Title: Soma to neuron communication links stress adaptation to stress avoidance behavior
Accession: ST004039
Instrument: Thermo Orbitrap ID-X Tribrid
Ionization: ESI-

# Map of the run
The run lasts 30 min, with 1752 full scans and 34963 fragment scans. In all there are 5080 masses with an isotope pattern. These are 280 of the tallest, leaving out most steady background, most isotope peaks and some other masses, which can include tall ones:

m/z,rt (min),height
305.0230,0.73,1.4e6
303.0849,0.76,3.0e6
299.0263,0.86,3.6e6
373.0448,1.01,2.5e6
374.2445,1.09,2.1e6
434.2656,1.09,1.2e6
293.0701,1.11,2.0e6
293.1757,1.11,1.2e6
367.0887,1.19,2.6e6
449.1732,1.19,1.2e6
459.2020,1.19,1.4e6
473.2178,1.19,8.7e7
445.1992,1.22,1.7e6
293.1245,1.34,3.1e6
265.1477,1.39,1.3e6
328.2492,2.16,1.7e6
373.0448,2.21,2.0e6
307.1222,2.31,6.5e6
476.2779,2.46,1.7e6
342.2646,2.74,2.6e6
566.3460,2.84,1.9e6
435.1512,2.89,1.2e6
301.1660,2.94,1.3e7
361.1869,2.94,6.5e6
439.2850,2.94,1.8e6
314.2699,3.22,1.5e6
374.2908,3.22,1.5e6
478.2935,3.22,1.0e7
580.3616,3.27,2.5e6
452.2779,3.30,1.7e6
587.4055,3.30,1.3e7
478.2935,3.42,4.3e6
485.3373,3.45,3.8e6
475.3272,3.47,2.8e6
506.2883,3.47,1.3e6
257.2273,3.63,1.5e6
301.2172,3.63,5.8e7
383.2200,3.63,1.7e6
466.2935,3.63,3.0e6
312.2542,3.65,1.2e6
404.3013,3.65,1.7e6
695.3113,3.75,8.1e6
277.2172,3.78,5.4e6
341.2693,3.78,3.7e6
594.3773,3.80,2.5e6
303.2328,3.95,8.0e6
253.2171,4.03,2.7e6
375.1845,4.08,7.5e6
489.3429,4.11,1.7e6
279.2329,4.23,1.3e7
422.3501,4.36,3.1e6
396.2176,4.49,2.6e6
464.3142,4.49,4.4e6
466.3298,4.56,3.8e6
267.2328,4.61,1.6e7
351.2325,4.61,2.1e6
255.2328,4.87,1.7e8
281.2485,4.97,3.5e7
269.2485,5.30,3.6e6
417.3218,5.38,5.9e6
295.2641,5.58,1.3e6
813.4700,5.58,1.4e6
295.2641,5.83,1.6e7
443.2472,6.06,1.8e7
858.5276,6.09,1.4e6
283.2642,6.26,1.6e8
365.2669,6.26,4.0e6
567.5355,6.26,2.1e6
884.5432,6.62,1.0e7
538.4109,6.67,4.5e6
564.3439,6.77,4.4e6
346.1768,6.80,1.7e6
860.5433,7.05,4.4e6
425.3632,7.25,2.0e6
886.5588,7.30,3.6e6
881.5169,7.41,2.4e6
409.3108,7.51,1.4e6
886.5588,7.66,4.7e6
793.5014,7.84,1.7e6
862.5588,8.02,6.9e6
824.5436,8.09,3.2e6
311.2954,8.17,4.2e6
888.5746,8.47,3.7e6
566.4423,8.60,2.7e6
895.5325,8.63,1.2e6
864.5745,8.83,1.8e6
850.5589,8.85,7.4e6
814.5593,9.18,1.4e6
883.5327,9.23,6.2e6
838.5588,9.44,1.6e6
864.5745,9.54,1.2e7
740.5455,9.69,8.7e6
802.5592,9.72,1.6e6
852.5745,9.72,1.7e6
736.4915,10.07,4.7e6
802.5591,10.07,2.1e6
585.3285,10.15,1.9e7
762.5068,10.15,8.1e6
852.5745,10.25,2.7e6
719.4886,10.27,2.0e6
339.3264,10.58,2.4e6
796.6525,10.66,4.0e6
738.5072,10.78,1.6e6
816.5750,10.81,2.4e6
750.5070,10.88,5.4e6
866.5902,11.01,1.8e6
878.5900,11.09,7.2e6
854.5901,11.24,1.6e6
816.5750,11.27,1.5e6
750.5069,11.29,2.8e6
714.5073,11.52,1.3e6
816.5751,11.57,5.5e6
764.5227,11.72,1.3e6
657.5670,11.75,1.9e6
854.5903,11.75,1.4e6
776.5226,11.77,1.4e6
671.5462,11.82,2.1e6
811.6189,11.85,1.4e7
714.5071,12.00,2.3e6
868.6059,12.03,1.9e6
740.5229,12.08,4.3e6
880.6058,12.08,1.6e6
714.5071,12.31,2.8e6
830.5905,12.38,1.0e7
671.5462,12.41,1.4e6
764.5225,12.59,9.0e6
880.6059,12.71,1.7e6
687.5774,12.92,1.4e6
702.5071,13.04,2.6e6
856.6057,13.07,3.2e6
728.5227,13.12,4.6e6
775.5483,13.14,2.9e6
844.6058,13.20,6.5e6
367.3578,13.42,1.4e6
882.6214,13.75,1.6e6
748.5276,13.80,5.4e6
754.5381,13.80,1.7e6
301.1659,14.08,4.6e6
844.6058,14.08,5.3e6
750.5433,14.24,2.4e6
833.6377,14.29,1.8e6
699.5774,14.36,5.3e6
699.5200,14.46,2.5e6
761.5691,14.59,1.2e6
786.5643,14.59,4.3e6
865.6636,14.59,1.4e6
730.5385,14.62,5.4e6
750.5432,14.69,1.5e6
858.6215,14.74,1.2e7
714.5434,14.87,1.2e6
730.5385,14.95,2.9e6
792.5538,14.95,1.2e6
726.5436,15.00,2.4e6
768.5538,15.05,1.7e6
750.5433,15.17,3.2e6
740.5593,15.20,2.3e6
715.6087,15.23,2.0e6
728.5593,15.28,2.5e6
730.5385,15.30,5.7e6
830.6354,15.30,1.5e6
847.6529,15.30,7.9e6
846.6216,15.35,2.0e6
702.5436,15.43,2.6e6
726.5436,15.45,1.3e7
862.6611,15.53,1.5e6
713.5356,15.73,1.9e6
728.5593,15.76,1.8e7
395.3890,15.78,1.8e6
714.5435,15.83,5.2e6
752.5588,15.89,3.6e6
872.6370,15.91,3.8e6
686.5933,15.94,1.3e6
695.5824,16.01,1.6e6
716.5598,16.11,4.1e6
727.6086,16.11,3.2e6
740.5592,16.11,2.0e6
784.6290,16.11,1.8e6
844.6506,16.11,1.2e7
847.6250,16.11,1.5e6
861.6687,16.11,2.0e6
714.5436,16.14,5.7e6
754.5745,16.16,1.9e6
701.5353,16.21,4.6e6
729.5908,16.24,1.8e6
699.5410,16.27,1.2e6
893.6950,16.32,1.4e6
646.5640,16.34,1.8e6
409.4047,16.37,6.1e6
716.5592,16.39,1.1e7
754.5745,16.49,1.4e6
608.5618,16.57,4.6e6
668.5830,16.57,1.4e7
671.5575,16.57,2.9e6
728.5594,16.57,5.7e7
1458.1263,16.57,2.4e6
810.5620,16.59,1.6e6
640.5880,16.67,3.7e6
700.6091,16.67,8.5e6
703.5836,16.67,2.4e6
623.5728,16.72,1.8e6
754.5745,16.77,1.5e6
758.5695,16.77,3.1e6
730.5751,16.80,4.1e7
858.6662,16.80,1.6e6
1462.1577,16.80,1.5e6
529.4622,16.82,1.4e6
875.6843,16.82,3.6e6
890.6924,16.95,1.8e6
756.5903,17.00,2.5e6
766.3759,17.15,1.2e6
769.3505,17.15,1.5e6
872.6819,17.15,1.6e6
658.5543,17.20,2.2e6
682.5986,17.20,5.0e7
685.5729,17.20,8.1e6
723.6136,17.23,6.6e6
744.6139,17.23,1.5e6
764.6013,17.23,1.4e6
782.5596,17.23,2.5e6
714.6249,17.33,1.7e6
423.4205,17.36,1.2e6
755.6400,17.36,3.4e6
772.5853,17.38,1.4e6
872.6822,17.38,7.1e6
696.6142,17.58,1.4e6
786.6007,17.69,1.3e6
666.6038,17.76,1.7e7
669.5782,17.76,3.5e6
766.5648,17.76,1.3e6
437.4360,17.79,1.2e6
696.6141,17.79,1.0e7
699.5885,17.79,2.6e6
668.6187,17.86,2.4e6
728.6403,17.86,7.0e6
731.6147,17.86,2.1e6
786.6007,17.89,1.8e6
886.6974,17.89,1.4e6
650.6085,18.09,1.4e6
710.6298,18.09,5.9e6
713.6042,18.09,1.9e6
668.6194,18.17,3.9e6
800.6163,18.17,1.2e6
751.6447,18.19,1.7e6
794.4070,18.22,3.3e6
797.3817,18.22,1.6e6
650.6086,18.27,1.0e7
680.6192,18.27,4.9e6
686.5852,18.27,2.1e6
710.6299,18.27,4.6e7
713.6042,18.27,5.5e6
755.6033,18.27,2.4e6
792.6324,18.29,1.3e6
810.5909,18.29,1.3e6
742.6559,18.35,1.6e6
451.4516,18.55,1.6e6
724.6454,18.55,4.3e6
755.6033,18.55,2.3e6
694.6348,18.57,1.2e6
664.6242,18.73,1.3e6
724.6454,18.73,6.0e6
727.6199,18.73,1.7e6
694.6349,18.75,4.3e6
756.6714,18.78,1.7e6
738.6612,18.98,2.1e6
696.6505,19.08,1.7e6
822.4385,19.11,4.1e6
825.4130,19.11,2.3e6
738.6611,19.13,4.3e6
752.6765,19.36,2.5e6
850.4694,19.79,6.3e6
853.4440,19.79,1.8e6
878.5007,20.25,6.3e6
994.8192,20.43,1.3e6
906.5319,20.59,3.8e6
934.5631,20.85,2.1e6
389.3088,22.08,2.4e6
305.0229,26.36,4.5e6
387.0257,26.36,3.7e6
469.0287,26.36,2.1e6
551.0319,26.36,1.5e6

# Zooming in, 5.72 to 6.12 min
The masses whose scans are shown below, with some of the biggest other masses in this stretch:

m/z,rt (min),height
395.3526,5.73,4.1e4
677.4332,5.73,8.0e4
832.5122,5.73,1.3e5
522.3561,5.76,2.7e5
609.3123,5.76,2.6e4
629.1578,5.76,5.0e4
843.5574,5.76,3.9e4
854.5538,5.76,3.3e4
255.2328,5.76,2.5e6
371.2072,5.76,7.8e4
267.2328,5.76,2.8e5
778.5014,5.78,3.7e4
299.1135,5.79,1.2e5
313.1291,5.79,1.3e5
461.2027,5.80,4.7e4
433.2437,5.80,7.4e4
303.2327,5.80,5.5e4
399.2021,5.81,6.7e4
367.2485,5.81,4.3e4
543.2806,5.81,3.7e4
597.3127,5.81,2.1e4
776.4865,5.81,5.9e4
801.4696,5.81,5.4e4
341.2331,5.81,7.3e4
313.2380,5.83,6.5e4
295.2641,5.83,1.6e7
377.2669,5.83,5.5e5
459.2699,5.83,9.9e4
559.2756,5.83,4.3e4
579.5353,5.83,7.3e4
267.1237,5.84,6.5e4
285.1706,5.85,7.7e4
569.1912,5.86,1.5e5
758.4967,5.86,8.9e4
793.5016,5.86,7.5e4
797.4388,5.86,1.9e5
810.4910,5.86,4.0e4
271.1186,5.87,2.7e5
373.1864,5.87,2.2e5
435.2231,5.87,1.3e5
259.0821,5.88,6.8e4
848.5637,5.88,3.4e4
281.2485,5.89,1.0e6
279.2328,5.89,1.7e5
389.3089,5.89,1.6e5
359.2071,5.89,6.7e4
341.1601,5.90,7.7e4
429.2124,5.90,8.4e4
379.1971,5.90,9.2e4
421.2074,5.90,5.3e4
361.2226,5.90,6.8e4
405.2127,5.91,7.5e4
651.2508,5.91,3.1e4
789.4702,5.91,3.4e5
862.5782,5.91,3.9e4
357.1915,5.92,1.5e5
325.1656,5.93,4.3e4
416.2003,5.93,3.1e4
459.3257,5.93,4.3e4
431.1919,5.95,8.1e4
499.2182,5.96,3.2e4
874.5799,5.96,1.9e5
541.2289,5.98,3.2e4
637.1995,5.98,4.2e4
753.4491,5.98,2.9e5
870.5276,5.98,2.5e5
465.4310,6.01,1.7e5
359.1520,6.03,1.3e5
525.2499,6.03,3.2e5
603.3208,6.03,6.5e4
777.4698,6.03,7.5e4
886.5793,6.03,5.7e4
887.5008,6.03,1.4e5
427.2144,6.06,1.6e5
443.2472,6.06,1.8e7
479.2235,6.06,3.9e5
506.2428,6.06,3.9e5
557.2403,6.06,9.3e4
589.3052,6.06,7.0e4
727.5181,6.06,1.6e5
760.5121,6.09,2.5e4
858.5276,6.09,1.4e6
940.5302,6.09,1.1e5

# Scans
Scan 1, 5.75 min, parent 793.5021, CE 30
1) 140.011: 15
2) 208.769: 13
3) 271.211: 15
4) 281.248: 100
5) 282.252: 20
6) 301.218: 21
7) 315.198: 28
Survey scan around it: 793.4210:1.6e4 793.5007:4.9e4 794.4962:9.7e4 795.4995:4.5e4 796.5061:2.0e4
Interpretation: Best ion formula, uncertain: C44H74O10P-. (p = 0.65)

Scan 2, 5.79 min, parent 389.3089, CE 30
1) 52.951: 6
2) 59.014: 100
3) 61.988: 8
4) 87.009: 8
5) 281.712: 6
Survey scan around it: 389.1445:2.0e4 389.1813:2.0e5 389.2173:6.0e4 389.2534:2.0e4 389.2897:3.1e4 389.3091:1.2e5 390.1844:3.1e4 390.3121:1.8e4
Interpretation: Formula candidates: C22H45O3S-, score 0.26. The spectrum may be mixed.

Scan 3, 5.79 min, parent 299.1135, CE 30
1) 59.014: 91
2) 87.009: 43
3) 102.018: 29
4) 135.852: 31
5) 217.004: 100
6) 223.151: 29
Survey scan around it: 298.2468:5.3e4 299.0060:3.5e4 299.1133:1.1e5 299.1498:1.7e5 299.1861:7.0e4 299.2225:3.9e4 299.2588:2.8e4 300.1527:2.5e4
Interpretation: Best ion formula, uncertain: C14H19O7-. This scan alone may not settle the call. The spectrum may be mixed.

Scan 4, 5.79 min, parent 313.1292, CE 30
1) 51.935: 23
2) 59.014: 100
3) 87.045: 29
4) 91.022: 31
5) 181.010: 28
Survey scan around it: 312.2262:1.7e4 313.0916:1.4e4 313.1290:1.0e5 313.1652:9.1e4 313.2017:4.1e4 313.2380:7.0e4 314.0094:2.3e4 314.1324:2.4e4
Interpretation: Best ion formula, uncertain: C15H21O7-. This scan alone may not settle the call. (p = 0.83) The spectrum may be mixed.

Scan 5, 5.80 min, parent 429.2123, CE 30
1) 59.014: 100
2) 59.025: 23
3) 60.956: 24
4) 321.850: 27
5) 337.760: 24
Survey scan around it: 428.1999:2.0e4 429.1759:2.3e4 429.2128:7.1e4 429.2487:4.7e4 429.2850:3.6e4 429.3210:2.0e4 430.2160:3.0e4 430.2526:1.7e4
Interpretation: Best ion formula, uncertain: C21H33O9-. This scan alone may not settle the call. (p = 0.79) The spectrum may be mixed.

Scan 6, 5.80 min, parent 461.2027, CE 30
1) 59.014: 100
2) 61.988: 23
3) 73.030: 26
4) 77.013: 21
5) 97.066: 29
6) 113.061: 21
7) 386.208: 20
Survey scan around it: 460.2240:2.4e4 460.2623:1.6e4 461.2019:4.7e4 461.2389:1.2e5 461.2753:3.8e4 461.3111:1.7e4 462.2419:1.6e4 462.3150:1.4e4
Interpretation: The ion is C21H33O11-. This scan alone may not settle the call. (p = 0.97) The spectrum may be mixed.

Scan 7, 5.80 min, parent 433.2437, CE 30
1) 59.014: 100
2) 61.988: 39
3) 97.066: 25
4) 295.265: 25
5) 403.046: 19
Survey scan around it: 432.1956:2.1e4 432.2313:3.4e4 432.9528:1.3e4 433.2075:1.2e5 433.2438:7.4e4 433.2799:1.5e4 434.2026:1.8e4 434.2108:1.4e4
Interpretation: Best ion formula, uncertain: C21H37O9-. This scan alone may not settle the call. (p = 0.89) The spectrum may be mixed.

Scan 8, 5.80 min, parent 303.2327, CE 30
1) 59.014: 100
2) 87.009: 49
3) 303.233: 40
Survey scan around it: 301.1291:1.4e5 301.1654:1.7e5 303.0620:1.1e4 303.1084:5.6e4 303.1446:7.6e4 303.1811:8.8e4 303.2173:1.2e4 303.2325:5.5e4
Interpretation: Ion C20H31O2-, likely [M-H]- of C20H32O2; structure open. This scan alone may not settle the call. (p = 0.80) The spectrum may be mixed.

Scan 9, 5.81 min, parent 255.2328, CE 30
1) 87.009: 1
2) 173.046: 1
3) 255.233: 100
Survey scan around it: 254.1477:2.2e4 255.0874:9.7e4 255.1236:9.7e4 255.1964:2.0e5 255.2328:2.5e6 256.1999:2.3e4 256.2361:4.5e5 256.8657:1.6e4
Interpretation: Best ion formula, uncertain: C16H31O2-. This scan alone may not settle the call.

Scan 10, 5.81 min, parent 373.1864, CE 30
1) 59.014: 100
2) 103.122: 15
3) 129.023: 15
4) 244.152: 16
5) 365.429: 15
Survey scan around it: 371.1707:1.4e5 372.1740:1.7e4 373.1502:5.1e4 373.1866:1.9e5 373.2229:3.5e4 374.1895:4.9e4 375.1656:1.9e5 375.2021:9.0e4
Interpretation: Best ion formula, uncertain: C18H29O8-. (p = 0.61)

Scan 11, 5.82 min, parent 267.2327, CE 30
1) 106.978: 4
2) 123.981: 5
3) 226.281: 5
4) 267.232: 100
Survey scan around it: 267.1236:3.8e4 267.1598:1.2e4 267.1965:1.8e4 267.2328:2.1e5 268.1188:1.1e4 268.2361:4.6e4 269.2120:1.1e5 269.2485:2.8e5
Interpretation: The ion is C17H31O2-. This scan alone may not settle the call.

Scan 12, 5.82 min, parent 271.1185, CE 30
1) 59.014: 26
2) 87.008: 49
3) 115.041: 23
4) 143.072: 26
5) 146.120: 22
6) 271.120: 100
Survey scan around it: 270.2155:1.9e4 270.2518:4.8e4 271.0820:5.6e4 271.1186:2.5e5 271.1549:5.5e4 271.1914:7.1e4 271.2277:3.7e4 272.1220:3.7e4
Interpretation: Best ion formula, uncertain: C13H19O6-. (p = 0.83)

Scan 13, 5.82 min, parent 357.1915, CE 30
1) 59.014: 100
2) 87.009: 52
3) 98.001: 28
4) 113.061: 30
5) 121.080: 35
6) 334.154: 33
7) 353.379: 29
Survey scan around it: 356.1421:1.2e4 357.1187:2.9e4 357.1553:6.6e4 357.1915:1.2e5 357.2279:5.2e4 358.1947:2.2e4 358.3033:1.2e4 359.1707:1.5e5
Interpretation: The ion is C18H29O7-. This scan alone may not settle the call. (p = 0.93) The spectrum may be mixed.

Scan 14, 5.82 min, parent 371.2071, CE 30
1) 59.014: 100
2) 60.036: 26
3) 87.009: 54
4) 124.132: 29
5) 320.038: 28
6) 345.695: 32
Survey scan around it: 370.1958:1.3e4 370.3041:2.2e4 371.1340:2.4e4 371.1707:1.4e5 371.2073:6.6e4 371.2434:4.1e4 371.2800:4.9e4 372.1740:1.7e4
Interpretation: Peaks explained: 87.009 C3H3O3-, 59.014 C2H3O2-. Best ion formula, uncertain: C19H31O7-. (p = 0.77) The spectrum may be mixed.

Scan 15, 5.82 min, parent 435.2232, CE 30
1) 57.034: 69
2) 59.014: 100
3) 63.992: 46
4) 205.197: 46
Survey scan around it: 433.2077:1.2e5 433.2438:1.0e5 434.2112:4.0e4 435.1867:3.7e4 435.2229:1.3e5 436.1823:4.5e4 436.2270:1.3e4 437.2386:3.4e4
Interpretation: Best ion formula, uncertain: C20H35O10-. This scan alone may not settle the call. (p = 0.88)

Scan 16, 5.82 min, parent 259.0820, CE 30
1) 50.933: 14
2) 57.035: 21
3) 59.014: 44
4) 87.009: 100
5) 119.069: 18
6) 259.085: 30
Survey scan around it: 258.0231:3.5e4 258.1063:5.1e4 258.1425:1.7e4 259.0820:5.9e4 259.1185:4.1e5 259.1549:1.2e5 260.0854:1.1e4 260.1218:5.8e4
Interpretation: Ion C11H15O7-, likely [M-H]- of C11H16O7; structure open. (p = 0.72) The spectrum may be mixed.
Structure candidates for C11H16O7 [M-H]-, most likely first: 18% CC(=O)OC1C(C)OC(O)(C(C)=O)C1(O)C(C)=O | 17% COC(=O)CC1CCC2OC(=O)C(O)C(O)C2O1 | 12% CC(=O)C1(O)OC(C)C(O)(C(C)=O)C1(O)C(C)=O | 53% none of these

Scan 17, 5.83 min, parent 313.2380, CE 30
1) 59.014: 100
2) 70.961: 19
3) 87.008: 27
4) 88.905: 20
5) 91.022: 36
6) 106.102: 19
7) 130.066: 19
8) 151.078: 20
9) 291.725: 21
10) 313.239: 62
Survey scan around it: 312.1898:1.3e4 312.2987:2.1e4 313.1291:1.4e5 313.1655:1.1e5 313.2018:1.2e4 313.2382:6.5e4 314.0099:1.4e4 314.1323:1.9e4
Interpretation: The ion is C18H33O4-. This scan alone may not settle the call. The spectrum may be mixed.

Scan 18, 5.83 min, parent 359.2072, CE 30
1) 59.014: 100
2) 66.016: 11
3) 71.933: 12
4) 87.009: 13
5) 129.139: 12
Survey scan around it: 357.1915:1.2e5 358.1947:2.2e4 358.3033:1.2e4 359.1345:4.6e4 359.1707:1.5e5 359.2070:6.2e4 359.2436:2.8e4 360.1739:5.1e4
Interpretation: Fragments: 87.009 C3H3O3-, 59.014 C2H3O2-. Best ion formula, uncertain: C18H31O7-. (p = 0.90) The spectrum may be mixed.

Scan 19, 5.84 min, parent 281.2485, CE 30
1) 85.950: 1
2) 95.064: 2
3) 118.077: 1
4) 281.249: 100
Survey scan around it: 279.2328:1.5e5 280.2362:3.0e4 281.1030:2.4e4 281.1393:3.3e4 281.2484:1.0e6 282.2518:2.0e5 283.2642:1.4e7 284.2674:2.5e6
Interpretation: Best ion formula, uncertain: C18H33O2-. This scan alone may not settle the call.

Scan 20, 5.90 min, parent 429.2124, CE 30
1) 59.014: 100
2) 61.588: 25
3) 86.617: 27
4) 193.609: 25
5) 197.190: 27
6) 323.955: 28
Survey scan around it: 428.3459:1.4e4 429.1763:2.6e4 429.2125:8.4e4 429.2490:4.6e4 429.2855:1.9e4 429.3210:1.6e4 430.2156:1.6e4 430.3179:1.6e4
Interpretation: Best ion formula, uncertain: C21H33O9-. This scan alone may not settle the call. The spectrum may be mixed.

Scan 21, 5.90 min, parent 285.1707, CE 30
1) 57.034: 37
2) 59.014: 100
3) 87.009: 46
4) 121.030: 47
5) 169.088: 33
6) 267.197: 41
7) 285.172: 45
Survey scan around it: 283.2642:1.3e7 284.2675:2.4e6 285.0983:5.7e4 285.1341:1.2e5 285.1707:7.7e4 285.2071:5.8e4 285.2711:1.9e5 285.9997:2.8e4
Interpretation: Best ion formula, uncertain: C15H25O5-. (p = 0.62) The spectrum may be mixed.

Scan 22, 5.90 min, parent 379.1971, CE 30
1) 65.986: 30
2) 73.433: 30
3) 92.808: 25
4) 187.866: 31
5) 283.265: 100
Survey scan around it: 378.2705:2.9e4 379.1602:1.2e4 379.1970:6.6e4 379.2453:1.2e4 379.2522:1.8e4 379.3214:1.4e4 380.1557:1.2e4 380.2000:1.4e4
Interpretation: Best ion formula, uncertain: C17H31O9-. Another ion of the same compound would help confirm this. Some main peaks are unassigned, so the spectrum may be mixed.

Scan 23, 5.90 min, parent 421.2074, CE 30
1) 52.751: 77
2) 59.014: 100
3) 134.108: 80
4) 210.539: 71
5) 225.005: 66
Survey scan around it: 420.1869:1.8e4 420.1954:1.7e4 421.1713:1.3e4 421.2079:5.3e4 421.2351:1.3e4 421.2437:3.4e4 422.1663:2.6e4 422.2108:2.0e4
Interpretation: Best ion formula, uncertain: C19H33O10-. This scan alone may not settle the call. Some main peaks are unassigned, so the spectrum may be mixed. The spectrum may be mixed.

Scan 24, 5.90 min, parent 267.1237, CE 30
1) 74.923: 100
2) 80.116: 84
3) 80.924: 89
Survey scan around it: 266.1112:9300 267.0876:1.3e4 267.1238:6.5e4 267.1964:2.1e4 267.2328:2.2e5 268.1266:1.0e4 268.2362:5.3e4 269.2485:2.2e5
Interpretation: Best ion formula, uncertain: C14H19O5-. Another ion of the same compound would help confirm this. The spectrum may be mixed.

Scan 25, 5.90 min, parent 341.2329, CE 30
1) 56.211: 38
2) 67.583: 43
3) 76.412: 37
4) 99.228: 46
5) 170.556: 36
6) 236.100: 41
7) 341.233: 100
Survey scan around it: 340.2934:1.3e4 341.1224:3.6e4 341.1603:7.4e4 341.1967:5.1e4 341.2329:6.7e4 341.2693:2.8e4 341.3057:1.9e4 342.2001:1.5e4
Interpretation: The ion is C19H33O5-. This scan alone may not settle the call. Some main peaks are unassigned, so the spectrum may be mixed. The spectrum may be mixed.

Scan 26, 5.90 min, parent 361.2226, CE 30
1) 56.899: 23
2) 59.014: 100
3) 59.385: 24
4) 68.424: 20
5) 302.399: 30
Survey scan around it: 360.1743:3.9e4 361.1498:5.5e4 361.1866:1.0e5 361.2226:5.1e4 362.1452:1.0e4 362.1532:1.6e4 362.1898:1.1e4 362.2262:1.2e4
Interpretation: The ion is C18H33O7-. This scan alone may not settle the call. (p = 0.97) The spectrum may be mixed.

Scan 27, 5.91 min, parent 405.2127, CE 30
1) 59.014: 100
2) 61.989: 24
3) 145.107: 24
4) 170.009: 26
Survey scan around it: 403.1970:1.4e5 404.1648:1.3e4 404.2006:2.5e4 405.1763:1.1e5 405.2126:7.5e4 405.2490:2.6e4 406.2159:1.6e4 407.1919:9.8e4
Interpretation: Best ion formula, uncertain: C19H33O9-. This scan alone may not settle the call. (p = 0.83) The spectrum may be mixed.

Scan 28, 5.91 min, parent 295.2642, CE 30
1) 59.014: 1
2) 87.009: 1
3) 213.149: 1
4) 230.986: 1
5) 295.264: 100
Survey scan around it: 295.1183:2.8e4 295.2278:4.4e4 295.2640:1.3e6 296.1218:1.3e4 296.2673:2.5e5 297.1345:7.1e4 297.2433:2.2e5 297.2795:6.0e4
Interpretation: Best ion formula, uncertain: C19H35O2-. This scan alone may not settle the call.

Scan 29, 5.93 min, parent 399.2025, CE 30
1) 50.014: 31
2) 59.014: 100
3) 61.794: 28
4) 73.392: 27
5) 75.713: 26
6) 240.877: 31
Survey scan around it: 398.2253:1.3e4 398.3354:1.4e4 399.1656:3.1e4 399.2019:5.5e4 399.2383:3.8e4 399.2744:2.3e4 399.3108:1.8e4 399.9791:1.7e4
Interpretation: Best ion formula, uncertain: C20H31O8-. This scan alone may not settle the call. Some main peaks are unassigned, so the spectrum may be mixed. The spectrum may be mixed.

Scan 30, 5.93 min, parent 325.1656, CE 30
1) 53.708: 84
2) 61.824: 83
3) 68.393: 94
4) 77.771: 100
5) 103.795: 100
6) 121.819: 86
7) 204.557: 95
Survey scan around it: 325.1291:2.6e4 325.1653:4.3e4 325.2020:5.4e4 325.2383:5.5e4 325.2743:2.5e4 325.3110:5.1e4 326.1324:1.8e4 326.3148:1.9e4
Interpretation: Best ion formula, uncertain: C17H25O6-. Another ion of the same compound would help confirm this. The spectrum may be mixed.

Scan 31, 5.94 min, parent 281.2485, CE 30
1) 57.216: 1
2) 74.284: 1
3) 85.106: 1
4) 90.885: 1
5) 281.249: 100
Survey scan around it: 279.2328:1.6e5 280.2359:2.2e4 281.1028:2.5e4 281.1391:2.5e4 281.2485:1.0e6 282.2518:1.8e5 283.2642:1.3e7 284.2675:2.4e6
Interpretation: Best ion formula, uncertain: C18H33O2-. This scan alone may not settle the call.

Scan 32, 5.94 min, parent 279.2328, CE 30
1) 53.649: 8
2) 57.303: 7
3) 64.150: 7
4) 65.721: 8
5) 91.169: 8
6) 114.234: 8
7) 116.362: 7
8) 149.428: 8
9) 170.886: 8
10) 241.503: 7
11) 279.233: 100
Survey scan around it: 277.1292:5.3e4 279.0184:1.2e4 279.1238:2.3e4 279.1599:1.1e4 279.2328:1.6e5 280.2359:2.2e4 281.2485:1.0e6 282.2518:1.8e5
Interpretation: Best ion formula, uncertain: C18H31O2-. This scan alone may not settle the call.

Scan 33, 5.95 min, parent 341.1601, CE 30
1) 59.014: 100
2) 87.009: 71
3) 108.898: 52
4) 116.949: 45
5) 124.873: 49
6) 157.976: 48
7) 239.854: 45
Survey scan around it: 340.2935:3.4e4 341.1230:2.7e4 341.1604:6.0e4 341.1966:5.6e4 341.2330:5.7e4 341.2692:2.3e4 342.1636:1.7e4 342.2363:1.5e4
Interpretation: Fragment formulas: 87.009 C3H3O3-, 59.014 C2H3O2-. Best ion formula, uncertain: C17H25O7-. The spectrum may be mixed.

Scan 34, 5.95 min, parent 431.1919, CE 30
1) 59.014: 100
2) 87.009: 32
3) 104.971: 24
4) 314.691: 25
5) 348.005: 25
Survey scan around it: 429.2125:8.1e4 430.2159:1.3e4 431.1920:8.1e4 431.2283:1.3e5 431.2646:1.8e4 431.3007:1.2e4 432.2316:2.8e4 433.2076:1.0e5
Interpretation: Assigned product ions: 87.009 C3H3O3-, 59.014 C2H3O2-. Best ion formula, uncertain: C20H31O10-. (p = 0.81) The spectrum may be mixed.

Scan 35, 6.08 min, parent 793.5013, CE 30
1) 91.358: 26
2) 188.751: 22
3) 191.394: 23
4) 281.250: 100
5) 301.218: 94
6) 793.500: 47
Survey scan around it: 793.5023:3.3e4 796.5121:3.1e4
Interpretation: Best ion formula, uncertain: C44H74O10P-.

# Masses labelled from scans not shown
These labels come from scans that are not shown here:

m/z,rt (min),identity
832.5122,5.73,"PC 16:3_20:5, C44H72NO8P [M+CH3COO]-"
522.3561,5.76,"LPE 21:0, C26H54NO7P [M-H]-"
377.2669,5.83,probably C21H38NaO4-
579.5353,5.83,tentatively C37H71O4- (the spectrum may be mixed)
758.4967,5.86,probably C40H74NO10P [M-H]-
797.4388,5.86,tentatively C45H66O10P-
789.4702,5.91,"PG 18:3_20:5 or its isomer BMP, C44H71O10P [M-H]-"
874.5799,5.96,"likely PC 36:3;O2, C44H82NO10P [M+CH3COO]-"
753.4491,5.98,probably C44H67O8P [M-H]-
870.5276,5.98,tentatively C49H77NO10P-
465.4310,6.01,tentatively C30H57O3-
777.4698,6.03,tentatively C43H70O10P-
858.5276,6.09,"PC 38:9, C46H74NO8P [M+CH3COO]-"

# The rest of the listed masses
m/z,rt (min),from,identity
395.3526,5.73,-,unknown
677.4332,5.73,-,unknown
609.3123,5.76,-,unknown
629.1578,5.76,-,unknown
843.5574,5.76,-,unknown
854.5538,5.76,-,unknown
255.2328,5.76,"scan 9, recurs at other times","tentatively C16H31O2- (perhaps background, or a peak's tail)"
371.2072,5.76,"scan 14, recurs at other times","tentatively C19H31O7- (the spectrum may be mixed) (perhaps background, or a peak's tail)"
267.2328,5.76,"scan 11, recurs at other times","probably C17H31O2- (perhaps background, or a peak's tail)"
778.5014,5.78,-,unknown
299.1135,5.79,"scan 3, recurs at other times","tentatively C14H19O7- (the spectrum may be mixed) (perhaps background, or a peak's tail)"
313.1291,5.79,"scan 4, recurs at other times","tentatively C15H21O7- (the spectrum may be mixed) (perhaps background, or a peak's tail)"
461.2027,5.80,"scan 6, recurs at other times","probably C21H33O11- (the spectrum may be mixed) (perhaps background, or a peak's tail)"
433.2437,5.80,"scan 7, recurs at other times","tentatively C21H37O9- (the spectrum may be mixed) (perhaps background, or a peak's tail)"
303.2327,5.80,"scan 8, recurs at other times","probably C20H32O2 [M-H]- (the spectrum may be mixed) (perhaps background, or a peak's tail)"
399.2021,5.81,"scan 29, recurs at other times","tentatively C20H31O8- (the spectrum may be mixed) (perhaps background, or a peak's tail)"
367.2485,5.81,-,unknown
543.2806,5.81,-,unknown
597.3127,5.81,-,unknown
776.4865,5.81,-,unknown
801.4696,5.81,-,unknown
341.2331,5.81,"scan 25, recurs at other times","probably C19H33O5- (the spectrum may be mixed) (perhaps background, or a peak's tail)"
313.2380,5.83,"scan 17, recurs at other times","probably C18H33O4- (the spectrum may be mixed) (perhaps background, or a peak's tail)"
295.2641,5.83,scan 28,tentatively C19H35O2-
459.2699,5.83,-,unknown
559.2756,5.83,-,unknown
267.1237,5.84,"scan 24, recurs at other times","tentatively C14H19O5- (the spectrum may be mixed) (perhaps background, or a peak's tail)"
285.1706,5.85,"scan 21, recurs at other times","tentatively C15H25O5- (the spectrum may be mixed) (perhaps background, or a peak's tail)"
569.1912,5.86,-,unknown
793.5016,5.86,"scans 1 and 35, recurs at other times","tentatively C44H74O10P- (perhaps background, or a peak's tail)"
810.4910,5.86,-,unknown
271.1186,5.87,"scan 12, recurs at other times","tentatively C13H19O6- (perhaps background, or a peak's tail)"
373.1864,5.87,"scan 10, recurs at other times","tentatively C18H29O8- (perhaps background, or a peak's tail)"
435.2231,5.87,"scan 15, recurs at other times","tentatively C20H35O10- (perhaps background, or a peak's tail)"
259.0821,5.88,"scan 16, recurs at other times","probably C11H16O7 [M-H]- (the spectrum may be mixed) (perhaps background, or a peak's tail)"
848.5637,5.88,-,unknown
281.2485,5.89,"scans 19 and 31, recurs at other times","tentatively C18H33O2- (perhaps background, or a peak's tail)"
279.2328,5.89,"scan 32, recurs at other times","tentatively C18H31O2- (perhaps background, or a peak's tail)"
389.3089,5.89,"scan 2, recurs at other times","unknown (perhaps background, or a peak's tail)"
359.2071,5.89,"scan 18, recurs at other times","tentatively C18H31O7- (the spectrum may be mixed) (perhaps background, or a peak's tail)"
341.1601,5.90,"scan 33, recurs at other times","tentatively C17H25O7- (the spectrum may be mixed) (perhaps background, or a peak's tail)"
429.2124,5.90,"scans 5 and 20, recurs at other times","tentatively C21H33O9- (the spectrum may be mixed) (perhaps background, or a peak's tail)"
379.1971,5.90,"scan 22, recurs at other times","tentatively C17H31O9- (the spectrum may be mixed) (perhaps background, or a peak's tail)"
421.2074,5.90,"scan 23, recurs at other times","tentatively C19H33O10- (the spectrum may be mixed) (perhaps background, or a peak's tail)"
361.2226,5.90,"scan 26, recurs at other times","probably C18H33O7- (the spectrum may be mixed) (perhaps background, or a peak's tail)"
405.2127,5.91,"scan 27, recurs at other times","tentatively C19H33O9- (the spectrum may be mixed) (perhaps background, or a peak's tail)"
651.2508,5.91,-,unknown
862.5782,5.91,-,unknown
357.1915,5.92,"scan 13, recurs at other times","probably C18H29O7- (the spectrum may be mixed) (perhaps background, or a peak's tail)"
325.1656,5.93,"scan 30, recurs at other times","tentatively C17H25O6- (the spectrum may be mixed) (perhaps background, or a peak's tail)"
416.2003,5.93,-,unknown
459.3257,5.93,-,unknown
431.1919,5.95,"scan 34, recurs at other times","tentatively C20H31O10- (the spectrum may be mixed) (perhaps background, or a peak's tail)"
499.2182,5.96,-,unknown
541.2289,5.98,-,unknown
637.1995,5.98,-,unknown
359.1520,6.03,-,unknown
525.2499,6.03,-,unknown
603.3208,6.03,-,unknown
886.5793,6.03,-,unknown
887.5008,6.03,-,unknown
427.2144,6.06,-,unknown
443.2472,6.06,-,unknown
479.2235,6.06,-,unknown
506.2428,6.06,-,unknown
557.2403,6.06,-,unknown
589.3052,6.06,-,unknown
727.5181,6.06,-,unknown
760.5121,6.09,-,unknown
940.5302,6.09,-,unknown